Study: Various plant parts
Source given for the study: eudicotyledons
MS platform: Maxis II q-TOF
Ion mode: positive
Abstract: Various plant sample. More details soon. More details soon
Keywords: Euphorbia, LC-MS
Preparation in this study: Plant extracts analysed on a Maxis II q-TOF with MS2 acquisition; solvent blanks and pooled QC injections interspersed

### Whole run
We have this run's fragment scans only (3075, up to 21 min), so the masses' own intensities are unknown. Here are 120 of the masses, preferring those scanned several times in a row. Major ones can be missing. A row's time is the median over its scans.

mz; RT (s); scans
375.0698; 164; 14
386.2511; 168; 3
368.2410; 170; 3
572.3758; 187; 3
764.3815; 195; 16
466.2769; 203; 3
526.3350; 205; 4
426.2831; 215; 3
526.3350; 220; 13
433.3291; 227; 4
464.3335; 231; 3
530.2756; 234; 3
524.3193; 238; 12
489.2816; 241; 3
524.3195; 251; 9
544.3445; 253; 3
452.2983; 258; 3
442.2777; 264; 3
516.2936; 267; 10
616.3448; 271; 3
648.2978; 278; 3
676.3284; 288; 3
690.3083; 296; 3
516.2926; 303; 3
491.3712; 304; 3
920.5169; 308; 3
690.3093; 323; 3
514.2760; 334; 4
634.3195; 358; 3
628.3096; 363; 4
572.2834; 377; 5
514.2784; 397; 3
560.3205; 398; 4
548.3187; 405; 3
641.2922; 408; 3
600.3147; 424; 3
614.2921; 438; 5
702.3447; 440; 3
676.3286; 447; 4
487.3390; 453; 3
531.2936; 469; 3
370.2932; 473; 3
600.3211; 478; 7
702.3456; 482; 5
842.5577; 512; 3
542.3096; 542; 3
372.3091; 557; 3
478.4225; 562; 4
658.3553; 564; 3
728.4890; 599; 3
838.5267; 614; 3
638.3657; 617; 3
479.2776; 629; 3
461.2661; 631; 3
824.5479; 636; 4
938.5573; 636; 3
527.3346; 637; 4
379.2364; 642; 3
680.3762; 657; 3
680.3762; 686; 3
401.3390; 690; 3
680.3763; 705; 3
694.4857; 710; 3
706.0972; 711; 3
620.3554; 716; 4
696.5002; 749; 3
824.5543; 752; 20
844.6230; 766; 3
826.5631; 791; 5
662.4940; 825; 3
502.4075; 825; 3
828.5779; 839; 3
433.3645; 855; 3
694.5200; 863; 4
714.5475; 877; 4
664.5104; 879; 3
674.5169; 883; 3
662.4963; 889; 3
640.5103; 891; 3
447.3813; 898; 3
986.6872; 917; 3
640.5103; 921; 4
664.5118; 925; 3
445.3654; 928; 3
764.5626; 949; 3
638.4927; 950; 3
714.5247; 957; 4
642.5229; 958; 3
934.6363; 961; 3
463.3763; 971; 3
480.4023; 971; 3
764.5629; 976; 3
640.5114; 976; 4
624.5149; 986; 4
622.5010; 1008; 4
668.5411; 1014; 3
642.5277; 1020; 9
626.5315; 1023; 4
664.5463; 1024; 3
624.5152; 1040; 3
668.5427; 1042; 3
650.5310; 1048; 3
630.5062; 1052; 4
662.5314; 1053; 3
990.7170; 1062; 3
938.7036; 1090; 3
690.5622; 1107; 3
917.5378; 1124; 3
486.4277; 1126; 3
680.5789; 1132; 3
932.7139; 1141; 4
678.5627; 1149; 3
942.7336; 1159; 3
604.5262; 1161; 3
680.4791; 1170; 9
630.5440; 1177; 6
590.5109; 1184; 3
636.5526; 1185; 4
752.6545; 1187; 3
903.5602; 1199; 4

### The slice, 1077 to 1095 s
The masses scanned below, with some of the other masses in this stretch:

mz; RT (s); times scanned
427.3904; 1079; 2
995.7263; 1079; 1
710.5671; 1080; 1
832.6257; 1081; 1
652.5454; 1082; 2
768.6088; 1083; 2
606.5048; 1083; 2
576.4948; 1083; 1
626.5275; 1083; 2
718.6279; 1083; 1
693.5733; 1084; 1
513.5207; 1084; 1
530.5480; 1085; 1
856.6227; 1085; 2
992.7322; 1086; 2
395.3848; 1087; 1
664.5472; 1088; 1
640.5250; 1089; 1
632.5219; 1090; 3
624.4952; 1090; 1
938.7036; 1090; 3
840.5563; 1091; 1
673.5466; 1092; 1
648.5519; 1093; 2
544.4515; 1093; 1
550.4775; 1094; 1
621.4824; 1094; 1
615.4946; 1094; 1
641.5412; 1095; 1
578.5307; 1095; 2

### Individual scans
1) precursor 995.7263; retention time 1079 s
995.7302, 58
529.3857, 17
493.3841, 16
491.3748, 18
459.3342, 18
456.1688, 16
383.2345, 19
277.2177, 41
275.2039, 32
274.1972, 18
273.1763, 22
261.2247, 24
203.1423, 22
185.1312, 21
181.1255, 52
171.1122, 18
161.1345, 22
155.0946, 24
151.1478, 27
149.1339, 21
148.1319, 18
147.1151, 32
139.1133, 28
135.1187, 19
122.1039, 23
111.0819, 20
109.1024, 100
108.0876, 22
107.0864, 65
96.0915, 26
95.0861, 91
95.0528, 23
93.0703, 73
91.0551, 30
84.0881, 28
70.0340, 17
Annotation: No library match. No confident formula. Low-mass fragments fit 151.1478 C11H19+, 148.1319 C7H18NO2+, 95.0861 C7H11+, 93.0703 C7H9+.

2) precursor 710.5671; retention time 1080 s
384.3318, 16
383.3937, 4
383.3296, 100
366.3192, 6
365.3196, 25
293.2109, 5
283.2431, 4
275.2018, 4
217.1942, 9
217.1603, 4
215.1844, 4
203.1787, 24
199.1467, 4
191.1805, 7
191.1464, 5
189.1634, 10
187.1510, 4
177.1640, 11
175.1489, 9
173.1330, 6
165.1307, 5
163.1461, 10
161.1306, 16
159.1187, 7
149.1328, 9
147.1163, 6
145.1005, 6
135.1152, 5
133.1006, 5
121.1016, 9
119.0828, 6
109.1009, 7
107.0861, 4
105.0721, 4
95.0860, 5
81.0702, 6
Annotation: Ion formula probably C45H76NO5+. Confidence 0.84.
Fragment ions:
383.3296: C27H43O+
365.3196: C27H41+
293.2109: C18H29O3+
217.1942: C16H25+
203.1787: C15H23+
189.1634: C14H21+
177.1640: C13H21+
173.1330: C13H17+
149.1328: C11H17+
109.1009: C8H13+
107.0861: C8H11+
95.0860: C7H11+
81.0702: C6H9+

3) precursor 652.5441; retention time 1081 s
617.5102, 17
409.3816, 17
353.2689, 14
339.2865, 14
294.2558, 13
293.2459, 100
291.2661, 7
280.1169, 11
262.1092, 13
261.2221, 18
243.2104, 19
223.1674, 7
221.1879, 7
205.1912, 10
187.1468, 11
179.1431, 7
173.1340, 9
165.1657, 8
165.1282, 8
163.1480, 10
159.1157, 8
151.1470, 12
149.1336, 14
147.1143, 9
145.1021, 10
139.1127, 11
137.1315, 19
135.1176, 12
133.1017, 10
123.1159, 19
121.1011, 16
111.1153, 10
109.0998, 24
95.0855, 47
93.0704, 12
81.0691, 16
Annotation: C39H74NO6+; most likely C39H70O6 as [M+NH4]+. No structure assigned. Confidence 0.94.
Fragment ions:
617.5102: C39H69O5+ (loss of H2O + NH3)
353.2689: C21H37O4+
339.2865: C21H39O3+
293.2459: C19H33O2+
291.2661: C20H35O+
261.2221: C18H29O+
243.2104: C18H27+
223.1674: C14H23O2+
187.1468: C14H19+
179.1431: C12H19O+
163.1480: C12H19+
151.1470: C11H19+
137.1315: C10H17+
123.1159: C9H15+
95.0855: C7H11+
93.0704: C7H9+
81.0691: C6H9+

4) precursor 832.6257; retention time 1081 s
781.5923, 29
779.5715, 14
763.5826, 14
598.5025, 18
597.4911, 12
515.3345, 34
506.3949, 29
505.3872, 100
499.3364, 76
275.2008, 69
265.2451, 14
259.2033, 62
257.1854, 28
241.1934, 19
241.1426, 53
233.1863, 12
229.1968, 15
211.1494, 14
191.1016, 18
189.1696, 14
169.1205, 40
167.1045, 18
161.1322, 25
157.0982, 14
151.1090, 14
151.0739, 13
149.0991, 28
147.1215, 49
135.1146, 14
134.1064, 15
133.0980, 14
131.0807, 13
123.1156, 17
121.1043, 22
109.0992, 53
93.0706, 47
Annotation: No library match. No confident formula. Low-mass fragments fit 131.0807 C5H11N2O2+, 123.1156 C9H15+, 93.0706 C7H9+.

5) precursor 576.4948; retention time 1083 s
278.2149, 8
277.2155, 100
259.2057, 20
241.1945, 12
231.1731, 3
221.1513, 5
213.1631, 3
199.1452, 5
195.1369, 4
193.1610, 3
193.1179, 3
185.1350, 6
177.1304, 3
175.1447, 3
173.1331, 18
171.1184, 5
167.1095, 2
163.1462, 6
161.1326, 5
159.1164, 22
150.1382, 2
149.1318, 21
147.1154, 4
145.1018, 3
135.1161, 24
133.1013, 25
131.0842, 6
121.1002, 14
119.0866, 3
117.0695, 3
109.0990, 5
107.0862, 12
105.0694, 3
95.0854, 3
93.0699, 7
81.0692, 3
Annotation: C36H66NO4+; most likely C36H62O4 as [M+NH4]+. No structure assigned. Confidence 0.97. Class: Fatty Acyls.
Fragment ions:
277.2155: C18H29O2+
259.2057: C18H27O+
241.1945: C18H25+
195.1369: C12H19O2+
149.1318: C11H17+
131.0842: C10H11+
107.0862: C8H11+
93.0699: C7H9+

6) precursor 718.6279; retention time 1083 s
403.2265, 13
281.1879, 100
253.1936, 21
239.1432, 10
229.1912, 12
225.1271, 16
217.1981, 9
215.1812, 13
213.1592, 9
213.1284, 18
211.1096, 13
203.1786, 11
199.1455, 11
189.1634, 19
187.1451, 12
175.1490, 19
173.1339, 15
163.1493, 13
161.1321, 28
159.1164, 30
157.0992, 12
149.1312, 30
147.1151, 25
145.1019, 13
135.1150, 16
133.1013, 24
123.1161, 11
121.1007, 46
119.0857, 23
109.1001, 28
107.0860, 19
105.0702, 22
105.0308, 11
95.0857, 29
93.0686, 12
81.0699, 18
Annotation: Ion formula probably C45H84NO5+. Confidence 0.55.
Fragment ions:
281.1879: C20H25O+
253.1936: C19H25+
239.1432: C17H19O+
225.1271: C16H17O+
203.1786: C15H23+
189.1634: C14H21+
149.1312: C11H17+
123.1161: C9H15+
119.0857: C9H11+
109.1001: C8H13+
107.0860: C8H11+
105.0702: C8H9+
95.0857: C7H11+
93.0686: C7H9+
81.0699: C6H9+

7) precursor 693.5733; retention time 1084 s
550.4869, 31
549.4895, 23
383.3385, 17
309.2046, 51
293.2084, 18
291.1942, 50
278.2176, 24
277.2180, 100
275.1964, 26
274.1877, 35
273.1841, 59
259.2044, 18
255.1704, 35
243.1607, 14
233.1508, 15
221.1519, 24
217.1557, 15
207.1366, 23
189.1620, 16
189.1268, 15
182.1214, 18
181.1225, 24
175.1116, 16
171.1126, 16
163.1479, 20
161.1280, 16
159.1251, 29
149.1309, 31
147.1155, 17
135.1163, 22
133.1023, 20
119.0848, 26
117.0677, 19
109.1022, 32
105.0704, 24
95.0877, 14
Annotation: The ion is C41H77N2O6+. Another ion of the same compound would help confirm this. Confidence 0.92.
Fragment ions:
309.2046: C18H29O4+
291.1942: C18H27O3+
275.1964: C13H27N2O4+
273.1841: C18H25O2+
259.2044: C18H27O+
255.1704: C13H23N2O3+
243.1607: C16H21NO+•
221.1519: C14H21O2+
207.1366: C13H19O2+
189.1268: C13H17O+
181.1225: C11H17O2+
175.1116: C12H15O+
171.1126: C8H15N2O2+
163.1479: C12H19+
119.0848: C9H11+
105.0704: C8H9+

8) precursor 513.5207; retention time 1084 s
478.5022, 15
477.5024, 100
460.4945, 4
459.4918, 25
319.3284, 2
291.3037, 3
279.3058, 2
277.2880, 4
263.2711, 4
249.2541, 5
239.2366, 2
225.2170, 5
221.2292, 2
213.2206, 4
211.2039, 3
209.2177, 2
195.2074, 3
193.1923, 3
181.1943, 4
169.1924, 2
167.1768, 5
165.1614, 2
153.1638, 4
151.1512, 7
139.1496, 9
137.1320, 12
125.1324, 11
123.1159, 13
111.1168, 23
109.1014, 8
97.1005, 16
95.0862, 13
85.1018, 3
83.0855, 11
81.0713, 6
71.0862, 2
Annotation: C33H69O3+; most likely C33H68O3 as [M+H]+. No structure assigned. Confidence 0.79. Class: Fatty Acyls.
Possible structures for C33H68O3 [M+H]+ (probability):
0.09 4-methyldotriacontane-3,9,11-triol, CCCCCCCCCCCCCCCCCCCCCC(O)CC(O)CCCCC(C)C(O)CC
0.07 CC(C)(C)CCCC(O)CCCCCCCC(CCO)CCCCCCCC(O)CCCC(C)(C)C
0.05 11-undecyldocosane-10,11,12-triol, CCCCCCCCCCCC(O)(C(O)CCCCCCCCC)C(O)CCCCCCCCCC
0.03 2-triacontan-14-ylpropane-1,2,3-triol, CCCCCCCCCCCCCCCCC(CCCCCCCCCCCCC)C(O)(CO)CO
0.76 other
Fragment ions:
477.5024: C33H65O+ (loss of 2 H2O)
459.4918: C33H63+ (loss of 3 H2O)
277.2880: C20H37+
263.2711: C19H35+
181.1943: C13H25+
153.1638: C11H21+
137.1320: C10H17+
125.1324: C9H17+
123.1159: C9H15+
111.1168: C8H15+
109.1014: C8H13+
97.1005: C7H13+
95.0862: C7H11+
83.0855: C6H11+

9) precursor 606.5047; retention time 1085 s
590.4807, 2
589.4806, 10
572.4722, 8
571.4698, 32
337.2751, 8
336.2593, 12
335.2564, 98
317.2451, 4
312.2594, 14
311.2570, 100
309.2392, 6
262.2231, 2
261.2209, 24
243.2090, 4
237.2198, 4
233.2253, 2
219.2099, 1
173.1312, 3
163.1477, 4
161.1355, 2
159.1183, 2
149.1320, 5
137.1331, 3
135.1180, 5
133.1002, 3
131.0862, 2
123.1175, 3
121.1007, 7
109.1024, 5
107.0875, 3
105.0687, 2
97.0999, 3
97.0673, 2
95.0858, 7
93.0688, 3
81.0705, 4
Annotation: Level 3: DG 16:1_18:3 | C37H64O5 | [M+NH4]+.
Fragment ions:
589.4806: C37H65O5+ (loss of NH3)
571.4698: C37H63O4+ (loss of H2O + NH3)
335.2564: C21H35O3+
311.2570: C19H35O3+
261.2209: C18H29O+
237.2198: C16H29O+
163.1477: C12H19+
149.1320: C11H17+
95.0858: C7H11+
81.0705: C6H9+

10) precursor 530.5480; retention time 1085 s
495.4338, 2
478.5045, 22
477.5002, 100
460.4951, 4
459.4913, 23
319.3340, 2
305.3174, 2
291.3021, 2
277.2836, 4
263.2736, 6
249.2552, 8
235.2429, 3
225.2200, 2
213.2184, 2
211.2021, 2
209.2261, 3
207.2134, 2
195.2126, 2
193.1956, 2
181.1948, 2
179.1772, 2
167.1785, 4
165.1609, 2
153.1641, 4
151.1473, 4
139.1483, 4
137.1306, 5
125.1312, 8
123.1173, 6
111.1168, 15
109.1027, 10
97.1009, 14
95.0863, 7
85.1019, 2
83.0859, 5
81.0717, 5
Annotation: Comes out with scan 8, and together they fit one molecule, C33H68O3, as [M+H]+ there and [M+NH4]+ here. The ion is then C33H72NO3+.
Fragment ions:
477.5002: C33H65O+ (loss of 2 H2O + NH3)
459.4913: C33H63+
263.2736: C19H35+
151.1473: C11H19+
139.1483: C10H19+
125.1312: C9H17+
123.1173: C9H15+
111.1168: C8H15+
97.1009: C7H13+
83.0859: C6H11+

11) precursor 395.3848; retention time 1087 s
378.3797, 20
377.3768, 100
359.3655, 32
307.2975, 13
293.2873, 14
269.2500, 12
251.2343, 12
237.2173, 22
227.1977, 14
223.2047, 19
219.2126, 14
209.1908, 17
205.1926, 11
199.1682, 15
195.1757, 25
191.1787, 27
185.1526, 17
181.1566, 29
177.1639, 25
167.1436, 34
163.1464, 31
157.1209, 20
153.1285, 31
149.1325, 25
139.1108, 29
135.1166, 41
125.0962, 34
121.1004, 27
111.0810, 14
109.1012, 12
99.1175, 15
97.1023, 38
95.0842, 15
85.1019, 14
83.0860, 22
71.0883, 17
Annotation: Ion formula probably C26H51O2+. Confidence 0.82. Class: Fatty Acyls.
Fragment ions:
377.3768: C26H49O+ (loss of H2O)
359.3655: C26H47+ (loss of 2 H2O)
307.2975: C21H39O+ (loss of C5H12O)
223.2047: C15H27O+
199.1682: C12H23O2+
191.1787: C14H23+
185.1526: C11H21O2+
177.1639: C13H21+
157.1209: C9H17O2+
149.1325: C11H17+
139.1108: C9H15O+
125.0962: C8H13O+
111.0810: C7H11O+
109.1012: C8H13+
99.1175: C7H15+
85.1019: C6H13+
83.0860: C6H11+

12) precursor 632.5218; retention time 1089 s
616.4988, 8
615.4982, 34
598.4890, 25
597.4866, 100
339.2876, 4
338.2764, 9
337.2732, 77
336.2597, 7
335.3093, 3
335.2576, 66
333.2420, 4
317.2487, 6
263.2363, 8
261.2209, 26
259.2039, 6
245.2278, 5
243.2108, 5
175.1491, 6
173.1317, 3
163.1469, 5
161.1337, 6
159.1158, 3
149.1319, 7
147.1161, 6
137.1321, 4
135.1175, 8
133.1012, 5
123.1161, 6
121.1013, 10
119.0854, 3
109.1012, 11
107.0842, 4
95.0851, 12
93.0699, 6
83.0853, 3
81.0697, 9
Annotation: The fragments point to diacylglycerol: DG 18:2_18:3, C39H66O5, [M+NH4]+. Chain lengths come from the fragments; sn-positions and double-bond positions are open.
Fragment ions:
615.4982: C39H67O5+ (loss of NH3)
597.4866: C39H65O4+ (loss of H2O + NH3)
339.2876: C21H39O3+
337.2732: C21H37O3+
335.2576: C21H35O3+
263.2363: C18H31O+
261.2209: C18H29O+
259.2039: C18H27O+
243.2108: C18H27+
163.1469: C12H19+
149.1319: C11H17+
137.1321: C10H17+
123.1161: C9H15+
109.1012: C8H13+
95.0851: C7H11+
93.0699: C7H9+
81.0697: C6H9+

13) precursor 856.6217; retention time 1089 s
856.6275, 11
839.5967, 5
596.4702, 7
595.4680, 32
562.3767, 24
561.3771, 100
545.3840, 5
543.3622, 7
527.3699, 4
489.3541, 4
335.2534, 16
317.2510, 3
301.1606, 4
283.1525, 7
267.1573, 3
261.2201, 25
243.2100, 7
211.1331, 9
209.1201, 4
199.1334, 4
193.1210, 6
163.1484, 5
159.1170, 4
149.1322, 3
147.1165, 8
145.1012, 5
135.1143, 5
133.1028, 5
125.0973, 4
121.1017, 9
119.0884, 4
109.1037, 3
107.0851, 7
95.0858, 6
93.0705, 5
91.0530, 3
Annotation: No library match. No confident formula. Low-mass fragments fit 163.1484 C12H19+, 107.0851 C8H11+, 95.0858 C7H11+.

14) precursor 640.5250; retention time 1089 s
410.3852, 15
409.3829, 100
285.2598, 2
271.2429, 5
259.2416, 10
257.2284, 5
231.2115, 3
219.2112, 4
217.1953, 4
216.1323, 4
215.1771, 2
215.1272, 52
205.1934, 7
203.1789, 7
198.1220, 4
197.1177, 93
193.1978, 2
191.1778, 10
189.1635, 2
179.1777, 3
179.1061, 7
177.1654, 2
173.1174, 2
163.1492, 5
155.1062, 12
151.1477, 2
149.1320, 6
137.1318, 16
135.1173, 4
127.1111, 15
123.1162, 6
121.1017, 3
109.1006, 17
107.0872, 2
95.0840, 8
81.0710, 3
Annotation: C41H70NO4+; most likely C41H66O4 as [M+NH4]+. No structure assigned. Confidence 0.96. Class: Prenol lipids.
Fragment ions:
409.3829: C30H49+
271.2429: C20H31+
259.2416: C19H31+
217.1953: C16H25+
215.1272: C11H19O4+
205.1934: C15H25+
203.1789: C15H23+
197.1177: C11H17O3+
191.1778: C14H23+
179.1061: C11H15O2+
155.1062: C9H15O2+
149.1320: C11H17+
137.1318: C10H17+
127.1111: C8H15O+
123.1162: C9H15+
109.1006: C8H13+

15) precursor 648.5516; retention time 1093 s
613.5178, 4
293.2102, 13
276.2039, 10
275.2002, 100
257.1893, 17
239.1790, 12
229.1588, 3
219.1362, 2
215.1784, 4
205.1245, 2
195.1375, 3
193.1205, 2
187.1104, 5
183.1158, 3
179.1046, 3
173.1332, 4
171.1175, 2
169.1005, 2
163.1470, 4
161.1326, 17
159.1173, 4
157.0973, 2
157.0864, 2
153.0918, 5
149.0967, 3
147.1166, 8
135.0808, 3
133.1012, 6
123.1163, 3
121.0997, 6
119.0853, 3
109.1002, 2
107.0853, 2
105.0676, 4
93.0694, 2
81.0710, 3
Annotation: C40H74NO5+; most likely C40H70O5 as [M+NH4]+. No structure assigned. Confidence 0.83.
Fragment ions:
613.5178: C40H69O4+ (loss of H2O + NH3)
293.2102: C18H29O3+
275.2002: C18H27O2+
257.1893: C18H25O+
239.1790: C18H23+
187.1104: C13H15O+

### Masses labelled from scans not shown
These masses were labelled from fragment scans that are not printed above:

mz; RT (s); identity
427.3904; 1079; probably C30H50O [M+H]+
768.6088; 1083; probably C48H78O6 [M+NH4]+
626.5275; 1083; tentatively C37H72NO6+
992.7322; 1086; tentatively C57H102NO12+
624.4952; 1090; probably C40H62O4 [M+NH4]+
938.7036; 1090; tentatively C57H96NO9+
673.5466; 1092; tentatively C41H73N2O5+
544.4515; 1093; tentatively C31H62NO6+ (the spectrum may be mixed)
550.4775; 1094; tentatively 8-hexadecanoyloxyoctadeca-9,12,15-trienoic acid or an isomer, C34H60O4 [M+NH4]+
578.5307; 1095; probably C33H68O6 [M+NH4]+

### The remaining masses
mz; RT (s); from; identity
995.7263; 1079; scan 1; no label
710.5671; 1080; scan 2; tentatively C45H76NO5+
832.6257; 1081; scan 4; no label
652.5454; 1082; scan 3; probably C39H70O6 [M+NH4]+
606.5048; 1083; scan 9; DG 16:1_18:3, C37H64O5 [M+NH4]+
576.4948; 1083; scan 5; probably C36H62O4 [M+NH4]+
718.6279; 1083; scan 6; tentatively C45H84NO5+
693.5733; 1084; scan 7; probably C41H77N2O6+
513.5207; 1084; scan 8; probably C33H68O3 [M+H]+
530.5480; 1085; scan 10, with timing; probably [M+NH4]+ of the molecule that gives 513.5207 (C33H68O3)
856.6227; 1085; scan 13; no label
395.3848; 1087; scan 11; tentatively C26H51O2+
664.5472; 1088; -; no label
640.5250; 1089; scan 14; probably C41H66O4 [M+NH4]+
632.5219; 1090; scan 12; DG 18:2_18:3, C39H66O5 [M+NH4]+
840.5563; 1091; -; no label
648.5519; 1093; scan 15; probably C40H70O5 [M+NH4]+
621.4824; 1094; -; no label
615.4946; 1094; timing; probably [M+H]+ of the molecule that gives 632.5219 (DG 18:2_18:3)
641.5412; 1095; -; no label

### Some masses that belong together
- At 1084 s, 2 masses probably come from one molecule, C33H68O3: 513.5207 [M+H]+ and 530.5480 [M+NH4]+.
- At 1090 s, 2 masses probably come from one molecule, DG 18:2_18:3 (C39H66O5): 632.5219 [M+NH4]+ and 615.4946 [M+H]+.